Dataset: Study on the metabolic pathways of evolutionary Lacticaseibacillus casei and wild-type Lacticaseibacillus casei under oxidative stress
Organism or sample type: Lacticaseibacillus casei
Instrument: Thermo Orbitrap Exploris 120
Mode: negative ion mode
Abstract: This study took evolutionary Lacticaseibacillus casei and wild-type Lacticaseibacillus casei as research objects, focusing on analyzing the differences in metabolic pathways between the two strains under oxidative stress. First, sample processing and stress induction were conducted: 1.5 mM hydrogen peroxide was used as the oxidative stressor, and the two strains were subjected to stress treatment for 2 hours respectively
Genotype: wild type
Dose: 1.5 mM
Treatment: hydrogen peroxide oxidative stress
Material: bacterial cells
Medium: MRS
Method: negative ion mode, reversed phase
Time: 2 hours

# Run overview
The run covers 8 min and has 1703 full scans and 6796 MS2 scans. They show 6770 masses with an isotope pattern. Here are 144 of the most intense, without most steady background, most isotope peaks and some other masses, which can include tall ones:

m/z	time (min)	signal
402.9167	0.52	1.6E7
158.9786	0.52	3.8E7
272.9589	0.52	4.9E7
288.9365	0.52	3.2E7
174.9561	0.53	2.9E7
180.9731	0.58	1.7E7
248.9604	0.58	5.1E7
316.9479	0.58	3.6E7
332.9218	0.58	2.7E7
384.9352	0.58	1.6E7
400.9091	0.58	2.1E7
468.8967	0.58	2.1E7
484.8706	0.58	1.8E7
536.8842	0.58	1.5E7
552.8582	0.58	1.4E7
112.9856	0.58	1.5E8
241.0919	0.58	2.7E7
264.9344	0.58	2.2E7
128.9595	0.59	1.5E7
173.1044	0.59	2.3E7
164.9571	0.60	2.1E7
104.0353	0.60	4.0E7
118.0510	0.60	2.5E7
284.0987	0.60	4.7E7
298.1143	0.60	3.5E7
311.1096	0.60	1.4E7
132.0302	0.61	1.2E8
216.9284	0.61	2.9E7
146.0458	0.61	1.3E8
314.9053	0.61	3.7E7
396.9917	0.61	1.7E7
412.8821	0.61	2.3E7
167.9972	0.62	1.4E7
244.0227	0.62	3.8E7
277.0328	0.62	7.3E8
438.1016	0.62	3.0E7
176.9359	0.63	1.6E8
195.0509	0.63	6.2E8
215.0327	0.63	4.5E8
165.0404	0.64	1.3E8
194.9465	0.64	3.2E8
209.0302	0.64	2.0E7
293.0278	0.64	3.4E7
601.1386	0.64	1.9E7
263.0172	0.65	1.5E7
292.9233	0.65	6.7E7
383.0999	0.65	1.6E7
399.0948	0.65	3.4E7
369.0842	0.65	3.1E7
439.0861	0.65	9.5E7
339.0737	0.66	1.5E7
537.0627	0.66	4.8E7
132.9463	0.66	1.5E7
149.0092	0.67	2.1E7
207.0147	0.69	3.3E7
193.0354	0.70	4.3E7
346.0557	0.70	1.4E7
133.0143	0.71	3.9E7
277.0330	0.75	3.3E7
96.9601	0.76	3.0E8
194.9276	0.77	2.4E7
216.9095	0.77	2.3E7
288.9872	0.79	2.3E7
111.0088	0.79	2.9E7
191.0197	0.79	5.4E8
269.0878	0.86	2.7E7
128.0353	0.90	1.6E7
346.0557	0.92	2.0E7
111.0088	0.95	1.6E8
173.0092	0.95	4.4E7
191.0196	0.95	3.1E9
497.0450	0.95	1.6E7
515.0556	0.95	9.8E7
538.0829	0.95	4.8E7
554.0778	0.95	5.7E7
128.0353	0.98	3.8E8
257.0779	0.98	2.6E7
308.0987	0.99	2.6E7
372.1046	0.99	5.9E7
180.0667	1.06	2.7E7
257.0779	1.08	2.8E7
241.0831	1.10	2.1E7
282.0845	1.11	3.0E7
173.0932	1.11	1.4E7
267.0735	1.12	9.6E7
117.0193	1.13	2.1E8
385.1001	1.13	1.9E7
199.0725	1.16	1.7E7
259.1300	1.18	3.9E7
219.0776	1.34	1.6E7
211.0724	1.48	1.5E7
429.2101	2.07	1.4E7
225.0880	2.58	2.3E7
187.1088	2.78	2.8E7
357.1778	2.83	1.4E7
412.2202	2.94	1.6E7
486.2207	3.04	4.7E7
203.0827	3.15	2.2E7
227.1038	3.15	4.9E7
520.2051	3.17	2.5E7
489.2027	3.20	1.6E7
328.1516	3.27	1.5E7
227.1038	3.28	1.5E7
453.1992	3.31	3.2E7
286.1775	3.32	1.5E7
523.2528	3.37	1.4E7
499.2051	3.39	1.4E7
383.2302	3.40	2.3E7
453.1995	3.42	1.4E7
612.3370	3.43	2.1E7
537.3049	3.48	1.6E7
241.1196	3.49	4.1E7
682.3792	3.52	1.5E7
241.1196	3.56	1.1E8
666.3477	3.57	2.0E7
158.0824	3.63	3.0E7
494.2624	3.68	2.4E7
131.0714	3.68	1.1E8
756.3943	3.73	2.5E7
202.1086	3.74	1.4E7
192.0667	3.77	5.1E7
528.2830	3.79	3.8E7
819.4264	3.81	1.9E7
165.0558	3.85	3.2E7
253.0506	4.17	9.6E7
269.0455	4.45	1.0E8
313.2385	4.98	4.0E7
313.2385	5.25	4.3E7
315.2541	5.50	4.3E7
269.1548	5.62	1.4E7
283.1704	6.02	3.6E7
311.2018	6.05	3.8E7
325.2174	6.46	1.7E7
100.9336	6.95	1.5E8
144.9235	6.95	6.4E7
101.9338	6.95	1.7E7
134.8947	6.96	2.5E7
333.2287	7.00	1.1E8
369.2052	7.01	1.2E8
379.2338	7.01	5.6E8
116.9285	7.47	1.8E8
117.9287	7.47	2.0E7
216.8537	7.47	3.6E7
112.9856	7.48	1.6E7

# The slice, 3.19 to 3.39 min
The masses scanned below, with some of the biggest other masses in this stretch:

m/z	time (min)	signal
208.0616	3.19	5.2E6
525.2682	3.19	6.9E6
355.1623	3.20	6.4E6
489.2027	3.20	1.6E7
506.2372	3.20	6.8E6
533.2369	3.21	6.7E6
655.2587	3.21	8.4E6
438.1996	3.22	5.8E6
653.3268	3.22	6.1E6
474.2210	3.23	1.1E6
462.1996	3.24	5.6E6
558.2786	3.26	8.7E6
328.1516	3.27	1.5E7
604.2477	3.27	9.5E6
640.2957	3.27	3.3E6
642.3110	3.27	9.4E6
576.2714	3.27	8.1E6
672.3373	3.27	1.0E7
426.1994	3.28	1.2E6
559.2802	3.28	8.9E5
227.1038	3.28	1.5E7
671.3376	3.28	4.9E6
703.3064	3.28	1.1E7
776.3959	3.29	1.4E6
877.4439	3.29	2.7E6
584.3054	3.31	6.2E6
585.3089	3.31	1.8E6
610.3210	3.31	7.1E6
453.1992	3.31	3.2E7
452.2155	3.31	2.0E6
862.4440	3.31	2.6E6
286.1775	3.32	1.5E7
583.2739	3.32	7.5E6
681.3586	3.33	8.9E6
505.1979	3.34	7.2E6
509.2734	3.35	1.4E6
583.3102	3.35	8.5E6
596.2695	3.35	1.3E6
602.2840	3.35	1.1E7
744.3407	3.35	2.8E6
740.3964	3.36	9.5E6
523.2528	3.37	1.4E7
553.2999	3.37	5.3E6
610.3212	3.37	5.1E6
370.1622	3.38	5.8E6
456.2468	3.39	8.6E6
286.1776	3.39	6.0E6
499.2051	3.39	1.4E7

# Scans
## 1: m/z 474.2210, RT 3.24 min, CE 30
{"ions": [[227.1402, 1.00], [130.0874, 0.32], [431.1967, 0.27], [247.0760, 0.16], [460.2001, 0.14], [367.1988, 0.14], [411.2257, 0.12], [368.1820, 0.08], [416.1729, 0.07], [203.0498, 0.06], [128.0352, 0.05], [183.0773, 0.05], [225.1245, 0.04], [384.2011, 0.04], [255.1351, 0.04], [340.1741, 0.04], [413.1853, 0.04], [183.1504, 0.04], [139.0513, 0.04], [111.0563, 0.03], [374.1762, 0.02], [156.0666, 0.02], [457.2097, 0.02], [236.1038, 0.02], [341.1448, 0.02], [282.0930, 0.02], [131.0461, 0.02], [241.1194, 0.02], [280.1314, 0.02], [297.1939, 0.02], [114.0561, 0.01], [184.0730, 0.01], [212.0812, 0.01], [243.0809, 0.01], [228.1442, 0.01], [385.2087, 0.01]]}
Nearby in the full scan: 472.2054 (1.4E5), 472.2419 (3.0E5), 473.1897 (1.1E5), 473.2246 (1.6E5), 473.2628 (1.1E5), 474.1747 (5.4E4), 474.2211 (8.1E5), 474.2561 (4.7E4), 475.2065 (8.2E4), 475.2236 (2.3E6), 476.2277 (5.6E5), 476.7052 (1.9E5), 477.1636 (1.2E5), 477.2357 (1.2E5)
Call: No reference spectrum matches. No formula scored well. Small ions: 130.0874 C6H12NO2-, 128.0352 C5H6NO3-.

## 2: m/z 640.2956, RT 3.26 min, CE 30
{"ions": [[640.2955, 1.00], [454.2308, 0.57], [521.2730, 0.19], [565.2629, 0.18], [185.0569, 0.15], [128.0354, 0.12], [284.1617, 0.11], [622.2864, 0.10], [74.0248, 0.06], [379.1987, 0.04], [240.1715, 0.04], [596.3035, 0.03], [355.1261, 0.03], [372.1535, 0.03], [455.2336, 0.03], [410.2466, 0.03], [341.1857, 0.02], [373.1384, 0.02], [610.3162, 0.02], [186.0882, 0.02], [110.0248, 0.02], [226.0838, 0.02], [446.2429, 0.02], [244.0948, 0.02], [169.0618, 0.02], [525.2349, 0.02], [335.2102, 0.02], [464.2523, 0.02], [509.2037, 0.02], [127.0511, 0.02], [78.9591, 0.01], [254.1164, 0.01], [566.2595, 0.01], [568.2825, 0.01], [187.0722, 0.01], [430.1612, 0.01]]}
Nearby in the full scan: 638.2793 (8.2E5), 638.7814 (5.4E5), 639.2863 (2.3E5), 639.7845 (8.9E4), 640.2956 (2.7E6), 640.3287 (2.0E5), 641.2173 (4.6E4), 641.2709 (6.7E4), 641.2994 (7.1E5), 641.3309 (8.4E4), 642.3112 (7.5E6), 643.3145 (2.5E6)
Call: Ion C27H42N7O11-, likely [M-H]- of C27H43N7O11; structure open. Estimated probability 0.81.
Peak formulas, by exact mass: 74.0248 C2H4NO2-; 128.0354 C5H6NO3-; 185.0569 C7H9N2O4-; 240.1715 C12H22N3O2-; 284.1617 C13H22N3O4-; 355.1261 C14H19N4O7-; 372.1535 C14H22N5O7-; 379.1987 C18H27N4O5-; 565.2629 C25H37N6O9- (loss of C2H5NO2); 596.3035 C26H42N7O9- (loss of CO2); 640.2955 C27H42N7O11- (precursor)

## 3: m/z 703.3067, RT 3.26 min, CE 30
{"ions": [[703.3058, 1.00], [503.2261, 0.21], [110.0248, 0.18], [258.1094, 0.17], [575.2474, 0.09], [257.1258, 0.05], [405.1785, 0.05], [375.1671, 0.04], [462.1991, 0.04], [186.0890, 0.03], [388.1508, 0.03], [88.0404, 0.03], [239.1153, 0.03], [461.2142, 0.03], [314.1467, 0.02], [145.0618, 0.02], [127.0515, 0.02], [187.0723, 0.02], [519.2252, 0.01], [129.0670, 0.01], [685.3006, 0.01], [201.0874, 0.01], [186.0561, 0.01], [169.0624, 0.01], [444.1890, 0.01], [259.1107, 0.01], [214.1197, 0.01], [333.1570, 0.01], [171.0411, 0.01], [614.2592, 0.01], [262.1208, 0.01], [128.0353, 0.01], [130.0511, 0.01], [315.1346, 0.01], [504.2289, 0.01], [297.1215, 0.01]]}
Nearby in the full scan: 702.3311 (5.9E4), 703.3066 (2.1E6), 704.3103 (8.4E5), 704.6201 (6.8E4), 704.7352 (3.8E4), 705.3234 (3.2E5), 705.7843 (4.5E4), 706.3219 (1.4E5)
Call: Ion C31H43N8O11-, likely [M-H]- of C31H44N8O11; structure open. Estimated probability 0.82.
Peak formulas, by exact mass: 88.0404 C3H6NO2-; 110.0248 C5H4NO2-; 127.0515 C5H7N2O2-; 128.0353 C5H6NO3-; 129.0670 C5H9N2O2-; 130.0511 C5H8NO3-; 145.0618 C5H9N2O3-; 169.0624 C7H9N2O3-; 171.0411 C6H7N2O4-; 186.0561 C11H8NO2-; 186.0890 C7H12N3O3-; 187.0723 C7H11N2O4-; 201.0874 C8H13N2O4-; 214.1197 C9H16N3O3-; 239.1153 C10H15N4O3-; 257.1258 C10H17N4O4-; 258.1094 C10H16N3O5-; 314.1467 C12H20N5O5-; 315.1346 C17H19N2O4-; 333.1570 C16H21N4O4-; 388.1508 C19H22N3O6-; 444.1890 C21H26N5O6-; 575.2474 C26H35N6O9-; 614.2592 C28H36N7O9- (loss of C3H7NO2); 703.3058 C31H43N8O11- (precursor)

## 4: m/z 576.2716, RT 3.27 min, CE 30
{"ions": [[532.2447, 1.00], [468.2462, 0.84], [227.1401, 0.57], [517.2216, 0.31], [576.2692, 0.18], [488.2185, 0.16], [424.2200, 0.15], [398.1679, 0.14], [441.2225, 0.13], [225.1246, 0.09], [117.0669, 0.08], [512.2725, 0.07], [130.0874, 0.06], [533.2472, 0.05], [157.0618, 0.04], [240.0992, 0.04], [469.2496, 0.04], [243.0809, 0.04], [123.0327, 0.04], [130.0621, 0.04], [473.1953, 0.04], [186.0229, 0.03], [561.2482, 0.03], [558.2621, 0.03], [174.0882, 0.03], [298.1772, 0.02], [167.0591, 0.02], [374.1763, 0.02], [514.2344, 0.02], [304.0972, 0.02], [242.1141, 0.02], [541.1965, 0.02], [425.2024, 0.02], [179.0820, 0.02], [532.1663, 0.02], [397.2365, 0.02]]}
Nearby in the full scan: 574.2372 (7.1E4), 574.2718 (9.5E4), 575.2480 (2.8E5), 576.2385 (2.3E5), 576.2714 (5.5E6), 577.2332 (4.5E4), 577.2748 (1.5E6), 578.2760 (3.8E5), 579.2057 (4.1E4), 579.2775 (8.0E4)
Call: Ion C24H42N5O9S-, likely [M-H]- of C24H43N5O9S; structure open. Estimated probability 0.87.
Peak formulas, by exact mass: 117.0669 C4H9N2O2-; 130.0874 C6H12NO2-; 157.0618 C6H9N2O3-; 225.1246 C11H17N2O3-; 227.1401 C11H19N2O3-; 240.0992 C10H14N3O4-; 398.1679 C16H24N5O7-; 424.2200 C19H30N5O6-; 441.2225 C19H31N5O7-•; 468.2462 C21H34N5O7-; 488.2185 C20H34N5O7S- (loss of C4H8O2); 512.2725 C23H38N5O8- (loss of CH4OS); 517.2216 C23H37N2O9S- (loss of CH5N3); 532.2447 C22H38N5O8S- (loss of C2H4O); 576.2692 C24H42N5O9S- (precursor)

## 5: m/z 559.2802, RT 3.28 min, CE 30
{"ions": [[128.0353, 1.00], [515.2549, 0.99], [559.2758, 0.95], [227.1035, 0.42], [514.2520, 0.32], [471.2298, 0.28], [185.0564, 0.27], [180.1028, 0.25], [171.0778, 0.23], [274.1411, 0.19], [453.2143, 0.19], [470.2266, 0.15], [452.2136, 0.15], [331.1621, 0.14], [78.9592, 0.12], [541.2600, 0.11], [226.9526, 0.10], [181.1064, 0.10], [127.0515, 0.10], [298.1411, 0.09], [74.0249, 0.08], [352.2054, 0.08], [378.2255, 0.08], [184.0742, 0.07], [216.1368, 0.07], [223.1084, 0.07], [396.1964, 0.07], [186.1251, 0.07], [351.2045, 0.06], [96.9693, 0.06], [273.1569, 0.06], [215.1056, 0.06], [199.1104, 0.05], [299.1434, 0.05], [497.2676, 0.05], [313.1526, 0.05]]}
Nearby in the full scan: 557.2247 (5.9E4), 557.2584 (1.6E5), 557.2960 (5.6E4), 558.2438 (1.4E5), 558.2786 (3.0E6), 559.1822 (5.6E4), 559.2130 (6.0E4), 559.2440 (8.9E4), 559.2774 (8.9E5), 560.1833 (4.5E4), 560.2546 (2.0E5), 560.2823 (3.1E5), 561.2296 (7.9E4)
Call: Ion C24H40N5O10-, likely [M-H]- of C24H41N5O10; structure open. The selected precursor is its M+1 isotope peak. Estimated probability 0.80.

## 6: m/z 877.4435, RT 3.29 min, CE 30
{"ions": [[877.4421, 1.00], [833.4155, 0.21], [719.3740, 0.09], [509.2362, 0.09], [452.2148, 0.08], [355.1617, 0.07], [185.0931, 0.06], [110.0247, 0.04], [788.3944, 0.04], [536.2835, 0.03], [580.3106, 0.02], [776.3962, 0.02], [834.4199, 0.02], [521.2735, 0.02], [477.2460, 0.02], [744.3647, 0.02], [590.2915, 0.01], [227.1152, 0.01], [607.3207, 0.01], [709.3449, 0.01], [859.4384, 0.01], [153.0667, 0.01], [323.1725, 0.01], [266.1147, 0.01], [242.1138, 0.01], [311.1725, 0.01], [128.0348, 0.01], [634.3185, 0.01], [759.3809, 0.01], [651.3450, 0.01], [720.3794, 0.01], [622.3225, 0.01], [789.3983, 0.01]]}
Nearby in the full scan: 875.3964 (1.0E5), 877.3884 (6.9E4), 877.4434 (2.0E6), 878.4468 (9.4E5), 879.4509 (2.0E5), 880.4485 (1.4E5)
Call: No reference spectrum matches. No formula scored well. Small ions: 153.0667 C7H9N2O2-, 110.0247 C5H4NO2-.

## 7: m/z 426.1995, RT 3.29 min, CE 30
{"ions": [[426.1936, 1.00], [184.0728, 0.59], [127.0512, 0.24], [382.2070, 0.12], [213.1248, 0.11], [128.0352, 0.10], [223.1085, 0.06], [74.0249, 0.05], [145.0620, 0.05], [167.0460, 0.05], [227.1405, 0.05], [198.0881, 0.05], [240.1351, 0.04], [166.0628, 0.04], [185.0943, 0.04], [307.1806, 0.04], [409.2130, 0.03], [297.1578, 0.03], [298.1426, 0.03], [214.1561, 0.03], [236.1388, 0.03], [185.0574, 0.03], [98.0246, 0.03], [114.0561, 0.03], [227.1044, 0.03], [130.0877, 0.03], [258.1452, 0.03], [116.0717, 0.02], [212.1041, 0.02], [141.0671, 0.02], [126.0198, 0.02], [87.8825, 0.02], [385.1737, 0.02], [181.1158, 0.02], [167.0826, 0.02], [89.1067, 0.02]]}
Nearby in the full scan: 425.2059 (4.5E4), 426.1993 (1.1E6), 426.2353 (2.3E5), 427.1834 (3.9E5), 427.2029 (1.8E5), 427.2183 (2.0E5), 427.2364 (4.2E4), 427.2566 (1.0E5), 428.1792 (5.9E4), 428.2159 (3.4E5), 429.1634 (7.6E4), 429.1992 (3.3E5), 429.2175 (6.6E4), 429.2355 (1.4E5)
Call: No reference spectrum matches. Tentative formulas, best first: C18H28N5O7- 0.33. Small ions: 145.0620 C5H9N2O3-, 128.0352 C5H6NO3-, 127.0512 C5H7N2O2-, 74.0249 C2H4NO2-.

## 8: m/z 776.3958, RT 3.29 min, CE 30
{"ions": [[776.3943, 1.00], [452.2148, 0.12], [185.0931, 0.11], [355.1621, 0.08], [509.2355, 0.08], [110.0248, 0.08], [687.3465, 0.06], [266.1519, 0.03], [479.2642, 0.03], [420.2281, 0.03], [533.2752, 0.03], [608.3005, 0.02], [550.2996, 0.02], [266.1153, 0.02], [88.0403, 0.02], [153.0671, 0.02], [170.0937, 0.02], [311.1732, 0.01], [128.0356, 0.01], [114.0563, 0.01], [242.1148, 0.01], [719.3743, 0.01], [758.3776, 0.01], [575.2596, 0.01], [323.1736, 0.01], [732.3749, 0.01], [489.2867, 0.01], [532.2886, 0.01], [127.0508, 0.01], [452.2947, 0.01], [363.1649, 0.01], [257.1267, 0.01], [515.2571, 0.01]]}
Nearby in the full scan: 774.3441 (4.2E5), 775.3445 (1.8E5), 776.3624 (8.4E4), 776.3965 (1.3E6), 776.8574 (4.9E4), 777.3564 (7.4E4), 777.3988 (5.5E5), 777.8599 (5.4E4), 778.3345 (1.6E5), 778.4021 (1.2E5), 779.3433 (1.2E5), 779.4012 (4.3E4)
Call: Ion formula probably C35H54N9O11-. Estimated probability 0.61.
Peak formulas, by exact mass: 88.0403 C3H6NO2-; 110.0248 C5H4NO2-; 114.0563 C5H8NO2-; 127.0508 C5H7N2O2-; 128.0356 C5H6NO3-; 153.0671 C7H9N2O2-; 170.0937 C7H12N3O2-; 185.0931 C8H13N2O3-; 242.1148 C10H16N3O4-; 257.1267 C11H13N8-; 266.1519 C13H20N3O3-; 323.1736 C16H19N8-; 479.2642 C26H39O8-; 515.2571 C20H35N8O8-; 608.3005 C22H42N9O11-; 687.3465 C32H47N8O9- (loss of C3H7NO2); 719.3743 C33H51N8O10- (loss of C2H3NO); 776.3943 C35H54N9O11- (precursor)

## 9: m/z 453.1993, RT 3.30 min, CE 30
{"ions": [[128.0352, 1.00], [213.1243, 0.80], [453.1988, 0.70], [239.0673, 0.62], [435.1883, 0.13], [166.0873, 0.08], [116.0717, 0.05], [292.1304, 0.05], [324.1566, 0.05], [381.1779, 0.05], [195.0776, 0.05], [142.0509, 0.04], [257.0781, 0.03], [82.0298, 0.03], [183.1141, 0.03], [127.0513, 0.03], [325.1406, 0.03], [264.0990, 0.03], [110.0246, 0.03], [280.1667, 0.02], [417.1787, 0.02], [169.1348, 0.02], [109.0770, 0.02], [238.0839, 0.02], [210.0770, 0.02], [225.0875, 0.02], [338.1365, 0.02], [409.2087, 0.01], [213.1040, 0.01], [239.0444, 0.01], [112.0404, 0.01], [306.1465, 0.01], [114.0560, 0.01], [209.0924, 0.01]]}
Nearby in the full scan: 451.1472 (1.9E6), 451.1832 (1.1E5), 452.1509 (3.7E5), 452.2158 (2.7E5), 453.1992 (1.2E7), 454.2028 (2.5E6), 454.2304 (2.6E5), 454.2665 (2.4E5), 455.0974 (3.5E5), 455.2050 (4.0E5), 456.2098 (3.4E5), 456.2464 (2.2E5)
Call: Likely magnesium adduct ion: MgC18H36NO8Cl-. Estimated probability 0.52.

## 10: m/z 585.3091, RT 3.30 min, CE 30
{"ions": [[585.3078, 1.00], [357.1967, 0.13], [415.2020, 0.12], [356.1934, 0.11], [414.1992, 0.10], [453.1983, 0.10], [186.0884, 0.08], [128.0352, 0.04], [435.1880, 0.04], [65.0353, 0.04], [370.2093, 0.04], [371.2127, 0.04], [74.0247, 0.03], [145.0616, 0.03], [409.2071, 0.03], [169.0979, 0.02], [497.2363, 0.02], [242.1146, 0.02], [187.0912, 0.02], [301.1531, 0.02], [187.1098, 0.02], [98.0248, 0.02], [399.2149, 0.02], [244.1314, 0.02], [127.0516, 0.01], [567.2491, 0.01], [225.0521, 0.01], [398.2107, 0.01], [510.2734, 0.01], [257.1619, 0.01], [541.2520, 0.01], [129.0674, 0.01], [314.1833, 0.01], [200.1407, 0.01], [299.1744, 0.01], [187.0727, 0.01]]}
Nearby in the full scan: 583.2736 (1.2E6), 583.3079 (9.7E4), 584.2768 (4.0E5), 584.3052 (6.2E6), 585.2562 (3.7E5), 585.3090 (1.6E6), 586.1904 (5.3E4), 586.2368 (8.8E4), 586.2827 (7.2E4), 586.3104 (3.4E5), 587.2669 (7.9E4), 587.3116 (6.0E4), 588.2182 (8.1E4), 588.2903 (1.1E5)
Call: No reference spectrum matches. No formula scored well. Small ions: 169.0979 C8H13N2O2-, 145.0616 C5H9N2O3-, 129.0674 C5H9N2O2-, 128.0352 C5H6NO3-, 127.0516 C5H7N2O2-, 98.0248 C4H4NO2-, 74.0247 C2H4NO2-. Possible markers: 74.0247 (glycinate).

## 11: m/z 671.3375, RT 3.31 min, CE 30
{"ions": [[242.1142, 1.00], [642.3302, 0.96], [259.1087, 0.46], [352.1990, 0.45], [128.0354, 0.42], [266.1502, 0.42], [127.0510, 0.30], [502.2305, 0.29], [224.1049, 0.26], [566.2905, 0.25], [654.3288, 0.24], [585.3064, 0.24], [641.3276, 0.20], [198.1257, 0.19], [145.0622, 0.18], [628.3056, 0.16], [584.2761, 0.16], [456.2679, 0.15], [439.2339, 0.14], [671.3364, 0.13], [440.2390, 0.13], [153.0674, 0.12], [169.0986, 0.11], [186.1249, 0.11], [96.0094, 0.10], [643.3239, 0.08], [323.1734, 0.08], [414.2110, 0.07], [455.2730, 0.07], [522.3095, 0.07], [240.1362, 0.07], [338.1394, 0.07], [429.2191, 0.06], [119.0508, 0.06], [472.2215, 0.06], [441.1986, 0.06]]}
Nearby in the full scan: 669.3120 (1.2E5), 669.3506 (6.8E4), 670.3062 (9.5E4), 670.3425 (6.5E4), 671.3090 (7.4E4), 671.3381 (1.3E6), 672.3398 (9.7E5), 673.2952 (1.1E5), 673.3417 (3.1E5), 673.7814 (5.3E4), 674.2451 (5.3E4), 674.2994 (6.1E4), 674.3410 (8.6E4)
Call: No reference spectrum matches. No formula scored well. Losses from the precursor: CH2O to 641.3276. Small ions: 169.0986 C8H13N2O2-, 153.0674 C7H9N2O2-, 145.0622 C5H9N2O3-, 128.0354 C5H6NO3-, 127.0510 C5H7N2O2-, 96.0094 C4H2NO2-.

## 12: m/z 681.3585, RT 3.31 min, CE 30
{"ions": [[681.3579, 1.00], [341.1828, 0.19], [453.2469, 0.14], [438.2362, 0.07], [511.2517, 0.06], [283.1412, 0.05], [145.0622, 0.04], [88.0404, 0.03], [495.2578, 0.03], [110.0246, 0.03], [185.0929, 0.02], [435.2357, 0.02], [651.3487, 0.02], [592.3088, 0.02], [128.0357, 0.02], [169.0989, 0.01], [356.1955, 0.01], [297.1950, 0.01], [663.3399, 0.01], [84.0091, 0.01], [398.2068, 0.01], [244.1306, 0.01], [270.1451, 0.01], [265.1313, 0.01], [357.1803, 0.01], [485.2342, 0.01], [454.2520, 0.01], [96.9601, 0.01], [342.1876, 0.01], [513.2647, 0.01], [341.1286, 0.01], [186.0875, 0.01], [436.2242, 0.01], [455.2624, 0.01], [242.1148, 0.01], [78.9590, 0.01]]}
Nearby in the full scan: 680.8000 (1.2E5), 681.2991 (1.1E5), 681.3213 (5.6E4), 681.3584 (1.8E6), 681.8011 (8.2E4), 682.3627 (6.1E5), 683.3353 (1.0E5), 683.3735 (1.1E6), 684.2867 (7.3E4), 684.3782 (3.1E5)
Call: Ion C30H49N8O10-, likely [M-H]- of C30H50N8O10; structure open. Estimated probability 0.83.
Peak formulas, by exact mass: 84.0091 C3H2NO2-; 88.0404 C3H6NO2-; 110.0246 C5H4NO2-; 128.0357 C5H6NO3-; 145.0622 C5H9N2O3-; 169.0989 C8H13N2O2-; 185.0929 C8H13N2O3-; 244.1306 C10H18N3O4-; 265.1313 C12H17N4O3-; 270.1451 C12H20N3O4-; 283.1412 C12H19N4O4-; 438.2362 C20H32N5O6-; 453.2469 C20H33N6O6-; 495.2578 C22H35N6O7-; 511.2517 C22H35N6O8-; 592.3088 C27H42N7O8- (loss of C3H7NO2); 651.3487 C29H47N8O9- (loss of CH2O); 681.3579 C30H49N8O10- (precursor)

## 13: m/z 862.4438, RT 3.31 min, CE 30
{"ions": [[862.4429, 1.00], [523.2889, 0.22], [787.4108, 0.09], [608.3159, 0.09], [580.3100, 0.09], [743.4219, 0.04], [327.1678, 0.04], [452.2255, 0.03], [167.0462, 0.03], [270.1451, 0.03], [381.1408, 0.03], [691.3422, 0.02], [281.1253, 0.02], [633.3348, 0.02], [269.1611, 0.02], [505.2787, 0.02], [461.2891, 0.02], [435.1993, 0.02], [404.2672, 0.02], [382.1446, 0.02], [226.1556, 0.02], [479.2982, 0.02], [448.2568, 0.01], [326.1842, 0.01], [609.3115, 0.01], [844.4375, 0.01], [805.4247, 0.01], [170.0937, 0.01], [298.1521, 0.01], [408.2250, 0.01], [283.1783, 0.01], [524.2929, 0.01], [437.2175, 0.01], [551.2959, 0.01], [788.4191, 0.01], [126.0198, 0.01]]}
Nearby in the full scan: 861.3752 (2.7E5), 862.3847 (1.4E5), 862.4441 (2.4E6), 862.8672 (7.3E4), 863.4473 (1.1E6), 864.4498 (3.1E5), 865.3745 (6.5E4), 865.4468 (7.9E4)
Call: Ion formula probably C38H60N11O12-. Estimated probability 0.63.
Peak formulas, by exact mass: 167.0462 C7H7N2O3-; 170.0937 C7H12N3O2-; 226.1556 C11H20N3O2-; 270.1451 C12H20N3O4-; 281.1253 C12H17N4O4-; 283.1783 C13H23N4O3-; 298.1521 C12H20N5O4-; 404.2672 C21H34N5O3-; 691.3422 C31H47N8O10-; 787.4108 C36H55N10O10- (loss of C2H5NO2); 862.4429 C38H60N11O12- (precursor)

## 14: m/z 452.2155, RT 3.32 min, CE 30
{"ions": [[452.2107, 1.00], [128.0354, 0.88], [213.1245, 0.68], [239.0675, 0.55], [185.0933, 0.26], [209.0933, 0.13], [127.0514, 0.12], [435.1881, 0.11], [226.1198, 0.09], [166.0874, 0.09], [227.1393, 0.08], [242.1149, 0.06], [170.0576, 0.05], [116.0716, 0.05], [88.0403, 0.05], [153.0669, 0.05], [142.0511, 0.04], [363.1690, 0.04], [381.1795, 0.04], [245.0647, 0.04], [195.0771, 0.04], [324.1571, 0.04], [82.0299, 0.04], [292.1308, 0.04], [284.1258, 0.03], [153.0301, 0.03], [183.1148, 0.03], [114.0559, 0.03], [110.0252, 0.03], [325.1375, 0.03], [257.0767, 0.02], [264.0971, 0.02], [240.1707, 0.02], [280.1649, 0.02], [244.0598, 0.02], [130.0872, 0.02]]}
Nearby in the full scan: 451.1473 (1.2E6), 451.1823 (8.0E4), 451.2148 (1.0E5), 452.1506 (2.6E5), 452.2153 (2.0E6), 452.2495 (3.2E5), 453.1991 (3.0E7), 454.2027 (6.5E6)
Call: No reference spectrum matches. Tentative formulas, best first: C20H30N5O7- 0.74. If right, neutral C20H31N5O7, [M-H]-. Assuming C20H30N5O7-: fragment formulas: 435.1881 C20H27N4O7-, 324.1571 C15H22N3O5-, 292.1308 C14H18N3O4-, 242.1149 C10H16N3O4-, 239.0675 C10H11N2O5-, 227.1393 C11H19N2O3-, 226.1198 C10H16N3O3-, 213.1245 C10H17N2O3-, 209.0933 C10H13N2O3-, 195.0771 C9H11N2O3-, 185.0933 C8H13N2O3-, 170.0576 C6H8N3O3-, 166.0874 C9H12NO2-, 153.0669 C7H9N2O2-, 142.0511 C6H8NO3-, 128.0354 C5H6NO3-, 127.0514 C5H7N2O2-, 116.0716 C5H10NO2-, 88.0403 C3H6NO2-, 82.0299 C4H4NO-. Losses from the precursor: NH3 to 435.1881.

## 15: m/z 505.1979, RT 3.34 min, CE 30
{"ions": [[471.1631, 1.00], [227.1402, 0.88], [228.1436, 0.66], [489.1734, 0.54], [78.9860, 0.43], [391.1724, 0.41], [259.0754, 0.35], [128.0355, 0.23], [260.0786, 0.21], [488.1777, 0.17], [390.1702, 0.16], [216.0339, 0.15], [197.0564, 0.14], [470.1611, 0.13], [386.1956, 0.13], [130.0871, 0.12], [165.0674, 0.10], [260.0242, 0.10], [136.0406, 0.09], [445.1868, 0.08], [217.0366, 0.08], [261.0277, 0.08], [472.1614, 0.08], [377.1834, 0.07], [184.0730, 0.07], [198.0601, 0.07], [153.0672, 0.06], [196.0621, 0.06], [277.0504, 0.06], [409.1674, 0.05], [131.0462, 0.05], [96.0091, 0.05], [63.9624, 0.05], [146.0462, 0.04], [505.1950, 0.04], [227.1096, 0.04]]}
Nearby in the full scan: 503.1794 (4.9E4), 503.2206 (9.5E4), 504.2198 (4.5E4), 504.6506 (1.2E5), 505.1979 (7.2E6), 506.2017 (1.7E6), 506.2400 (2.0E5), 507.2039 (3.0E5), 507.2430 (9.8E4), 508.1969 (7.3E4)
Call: Ion C20H33N4O9S-, likely [M-H]- of C20H34N4O9S; structure open. This scan alone may not settle the call. Estimated probability 0.93.
Peak formulas, by exact mass: 78.9860 CH3O2S-; 96.0091 C4H2NO2-; 128.0355 C5H6NO3-; 130.0871 C6H12NO2-; 131.0462 C4H7N2O3-; 136.0406 C7H6NO2-; 146.0462 C5H8NO4-; 153.0672 C7H9N2O2-; 165.0674 C8H9N2O2-; 184.0730 C7H10N3O3-; 196.0621 C9H10NO4-; 197.0564 C8H9N2O4-; 216.0339 C8H10NO4S-; 217.0366 C9H5N4O3-; 227.1402 C11H19N2O3-; 228.1436 C12H22NOS-; 259.0754 C10H15N2O4S-; 260.0242 C9H10NO6S-; 377.1834 C18H25N4O5-; 390.1702 C16H28N3O6S-; 391.1724 C16H27N2O9-; 470.1611 C20H28N3O8S- (loss of H2O + NH3); 505.1950 C20H33N4O9S- (precursor)

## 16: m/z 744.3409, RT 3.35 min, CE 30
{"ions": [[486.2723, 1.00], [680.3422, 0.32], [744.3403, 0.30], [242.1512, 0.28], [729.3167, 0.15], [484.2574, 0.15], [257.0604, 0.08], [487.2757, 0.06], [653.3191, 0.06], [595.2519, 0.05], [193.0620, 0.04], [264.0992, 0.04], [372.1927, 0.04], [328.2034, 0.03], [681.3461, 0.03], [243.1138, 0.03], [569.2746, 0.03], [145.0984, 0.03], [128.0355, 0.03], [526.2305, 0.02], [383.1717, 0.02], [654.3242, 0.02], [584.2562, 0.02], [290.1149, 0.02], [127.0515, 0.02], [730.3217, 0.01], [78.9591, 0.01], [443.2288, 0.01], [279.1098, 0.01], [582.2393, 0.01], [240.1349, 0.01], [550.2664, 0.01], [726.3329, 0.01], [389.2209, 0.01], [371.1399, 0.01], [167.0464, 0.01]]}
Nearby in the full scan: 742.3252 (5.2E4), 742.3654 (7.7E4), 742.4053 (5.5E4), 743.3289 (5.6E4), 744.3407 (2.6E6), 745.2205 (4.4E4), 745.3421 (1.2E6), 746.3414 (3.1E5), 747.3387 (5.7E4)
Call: Ion C35H50N7O9S-, likely [M-H]- of C35H51N7O9S; structure open. Estimated probability 0.82.
Chance of each structure for C35H51N7O9S [M-H]-: CS(=O)CCC(NC(=O)C1CCC(=O)N1)C(=O)N1CCCC1C(=O)NC(Cc1ccccc1)C(=O)N1CCCC1C(=O)NC(CCCCN)C(=O)O (in silico): 17%; something else: 83%
Peak formulas, by exact mass: 193.0620 C9H9N2O3-; 242.1512 C11H20N3O3-; 595.2519 C29H35N6O8-; 653.3191 C34H45N4O9- (loss of CH5N3S); 680.3422 C34H46N7O8- (loss of CH4OS); 729.3167 C34H47N7O9S-•; 744.3403 C35H50N7O9S- (precursor)

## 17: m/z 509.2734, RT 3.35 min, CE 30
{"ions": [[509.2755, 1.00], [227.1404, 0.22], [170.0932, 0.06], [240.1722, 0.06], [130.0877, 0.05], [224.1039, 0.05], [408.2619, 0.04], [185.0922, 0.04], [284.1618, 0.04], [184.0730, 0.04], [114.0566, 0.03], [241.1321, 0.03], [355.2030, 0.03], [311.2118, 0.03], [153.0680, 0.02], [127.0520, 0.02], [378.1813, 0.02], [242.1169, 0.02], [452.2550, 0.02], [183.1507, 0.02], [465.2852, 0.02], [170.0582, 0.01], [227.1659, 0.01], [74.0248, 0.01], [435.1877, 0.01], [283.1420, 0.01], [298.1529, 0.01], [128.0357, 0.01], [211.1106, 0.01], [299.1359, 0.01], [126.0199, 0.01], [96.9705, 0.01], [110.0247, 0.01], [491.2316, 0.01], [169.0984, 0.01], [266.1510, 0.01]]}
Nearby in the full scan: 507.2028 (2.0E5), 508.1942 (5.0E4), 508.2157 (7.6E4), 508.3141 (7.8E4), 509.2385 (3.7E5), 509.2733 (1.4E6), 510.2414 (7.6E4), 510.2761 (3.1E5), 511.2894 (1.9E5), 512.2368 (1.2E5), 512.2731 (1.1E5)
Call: Ion C23H37N6O7-, likely [M-H]- of C23H38N6O7; structure open. This scan alone may not settle the call. Estimated probability 0.90.
Peak formulas, by exact mass: 74.0248 C2H4NO2-; 110.0247 C5H4NO2-; 114.0566 C5H8NO2-; 126.0199 C5H4NO3-; 127.0520 C5H7N2O2-; 128.0357 C5H6NO3-; 130.0877 C6H12NO2-; 169.0984 C8H13N2O2-; 170.0932 C7H12N3O2-; 183.1507 C10H19N2O-; 184.0730 C7H10N3O3-; 224.1039 C10H14N3O3-; 227.1404 C11H19N2O3-; 227.1659 C13H23O3-; 240.1722 C12H22N3O2-; 241.1321 C12H19NO4-•; 266.1510 C13H20N3O3-; 283.1420 C12H19N4O4-; 284.1618 C13H22N3O4-; 298.1529 C12H20N5O4-; 299.1359 C12H19N4O5-; 311.2118 C18H25N5-•; 355.2030 C21H27N2O3-; 408.2619 C20H34N5O4-; 435.1877 C20H27N4O7- (loss of C3H10N2); 509.2755 C23H37N6O7- (precursor)

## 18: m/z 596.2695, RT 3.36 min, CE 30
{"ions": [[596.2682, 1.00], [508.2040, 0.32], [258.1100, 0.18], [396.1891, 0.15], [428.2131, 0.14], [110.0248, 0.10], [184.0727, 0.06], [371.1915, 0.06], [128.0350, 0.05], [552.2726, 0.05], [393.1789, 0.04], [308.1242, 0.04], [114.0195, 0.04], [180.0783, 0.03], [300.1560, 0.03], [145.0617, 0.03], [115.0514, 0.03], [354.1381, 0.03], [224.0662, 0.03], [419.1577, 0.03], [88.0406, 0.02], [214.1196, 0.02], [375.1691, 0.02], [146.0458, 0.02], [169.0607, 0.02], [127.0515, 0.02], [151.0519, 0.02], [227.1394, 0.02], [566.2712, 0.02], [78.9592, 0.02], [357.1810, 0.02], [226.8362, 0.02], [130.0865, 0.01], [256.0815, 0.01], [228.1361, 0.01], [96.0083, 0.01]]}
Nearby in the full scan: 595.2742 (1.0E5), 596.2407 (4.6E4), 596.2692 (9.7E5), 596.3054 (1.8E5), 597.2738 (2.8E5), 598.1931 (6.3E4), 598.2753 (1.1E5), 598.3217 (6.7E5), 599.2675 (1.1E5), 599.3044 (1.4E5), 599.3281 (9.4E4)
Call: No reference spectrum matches. No formula scored well. Small ions: 146.0458 C5H8NO4-, 145.0617 C5H9N2O3-, 128.0350 C5H6NO3-, 127.0515 C5H7N2O2-, 115.0514 C4H7N2O2-, 114.0195 C4H4NO3-, 110.0248 C5H4NO2-, 88.0406 C3H6NO2-.

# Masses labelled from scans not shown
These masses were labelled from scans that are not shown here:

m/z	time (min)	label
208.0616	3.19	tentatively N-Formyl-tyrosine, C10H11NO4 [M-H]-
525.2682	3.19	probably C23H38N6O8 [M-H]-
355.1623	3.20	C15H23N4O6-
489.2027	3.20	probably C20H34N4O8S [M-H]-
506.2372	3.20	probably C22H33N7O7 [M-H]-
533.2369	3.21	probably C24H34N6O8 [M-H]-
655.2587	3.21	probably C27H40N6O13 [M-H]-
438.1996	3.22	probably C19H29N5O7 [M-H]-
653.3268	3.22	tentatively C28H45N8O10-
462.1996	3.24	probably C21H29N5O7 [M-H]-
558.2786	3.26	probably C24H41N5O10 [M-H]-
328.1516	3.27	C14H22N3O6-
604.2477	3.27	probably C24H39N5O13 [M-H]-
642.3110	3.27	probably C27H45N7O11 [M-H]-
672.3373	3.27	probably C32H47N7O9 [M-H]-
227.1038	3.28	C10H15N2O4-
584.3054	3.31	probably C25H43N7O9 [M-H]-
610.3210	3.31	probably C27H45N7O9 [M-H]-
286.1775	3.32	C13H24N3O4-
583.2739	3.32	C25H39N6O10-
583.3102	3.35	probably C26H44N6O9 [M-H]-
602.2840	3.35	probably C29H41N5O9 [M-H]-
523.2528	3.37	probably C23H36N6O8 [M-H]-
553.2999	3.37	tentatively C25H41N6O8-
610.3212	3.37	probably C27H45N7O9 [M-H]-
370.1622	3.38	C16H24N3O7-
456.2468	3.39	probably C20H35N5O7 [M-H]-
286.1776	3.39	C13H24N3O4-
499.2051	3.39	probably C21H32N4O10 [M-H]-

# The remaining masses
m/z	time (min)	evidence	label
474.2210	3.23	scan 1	unassigned
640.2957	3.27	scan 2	probably C27H43N7O11 [M-H]-
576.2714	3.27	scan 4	probably C24H43N5O9S [M-H]-
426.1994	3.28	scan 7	unassigned
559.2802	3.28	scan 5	perhaps an isotope peak of C24H40N5O10-
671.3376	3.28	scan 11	unassigned
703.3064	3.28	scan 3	probably C31H44N8O11 [M-H]-
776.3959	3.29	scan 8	tentatively C35H54N9O11-
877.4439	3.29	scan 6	unassigned
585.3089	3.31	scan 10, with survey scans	probably an isotope peak of 584.3054
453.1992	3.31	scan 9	probably a magnesium adduct ion
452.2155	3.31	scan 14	unassigned
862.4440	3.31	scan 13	tentatively C38H60N11O12-
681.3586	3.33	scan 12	probably C30H50N8O10 [M-H]-
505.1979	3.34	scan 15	probably C20H34N4O9S [M-H]-
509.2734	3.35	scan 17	probably C23H38N6O7 [M-H]-
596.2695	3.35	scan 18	unassigned
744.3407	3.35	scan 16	probably C35H51N7O9S [M-H]-
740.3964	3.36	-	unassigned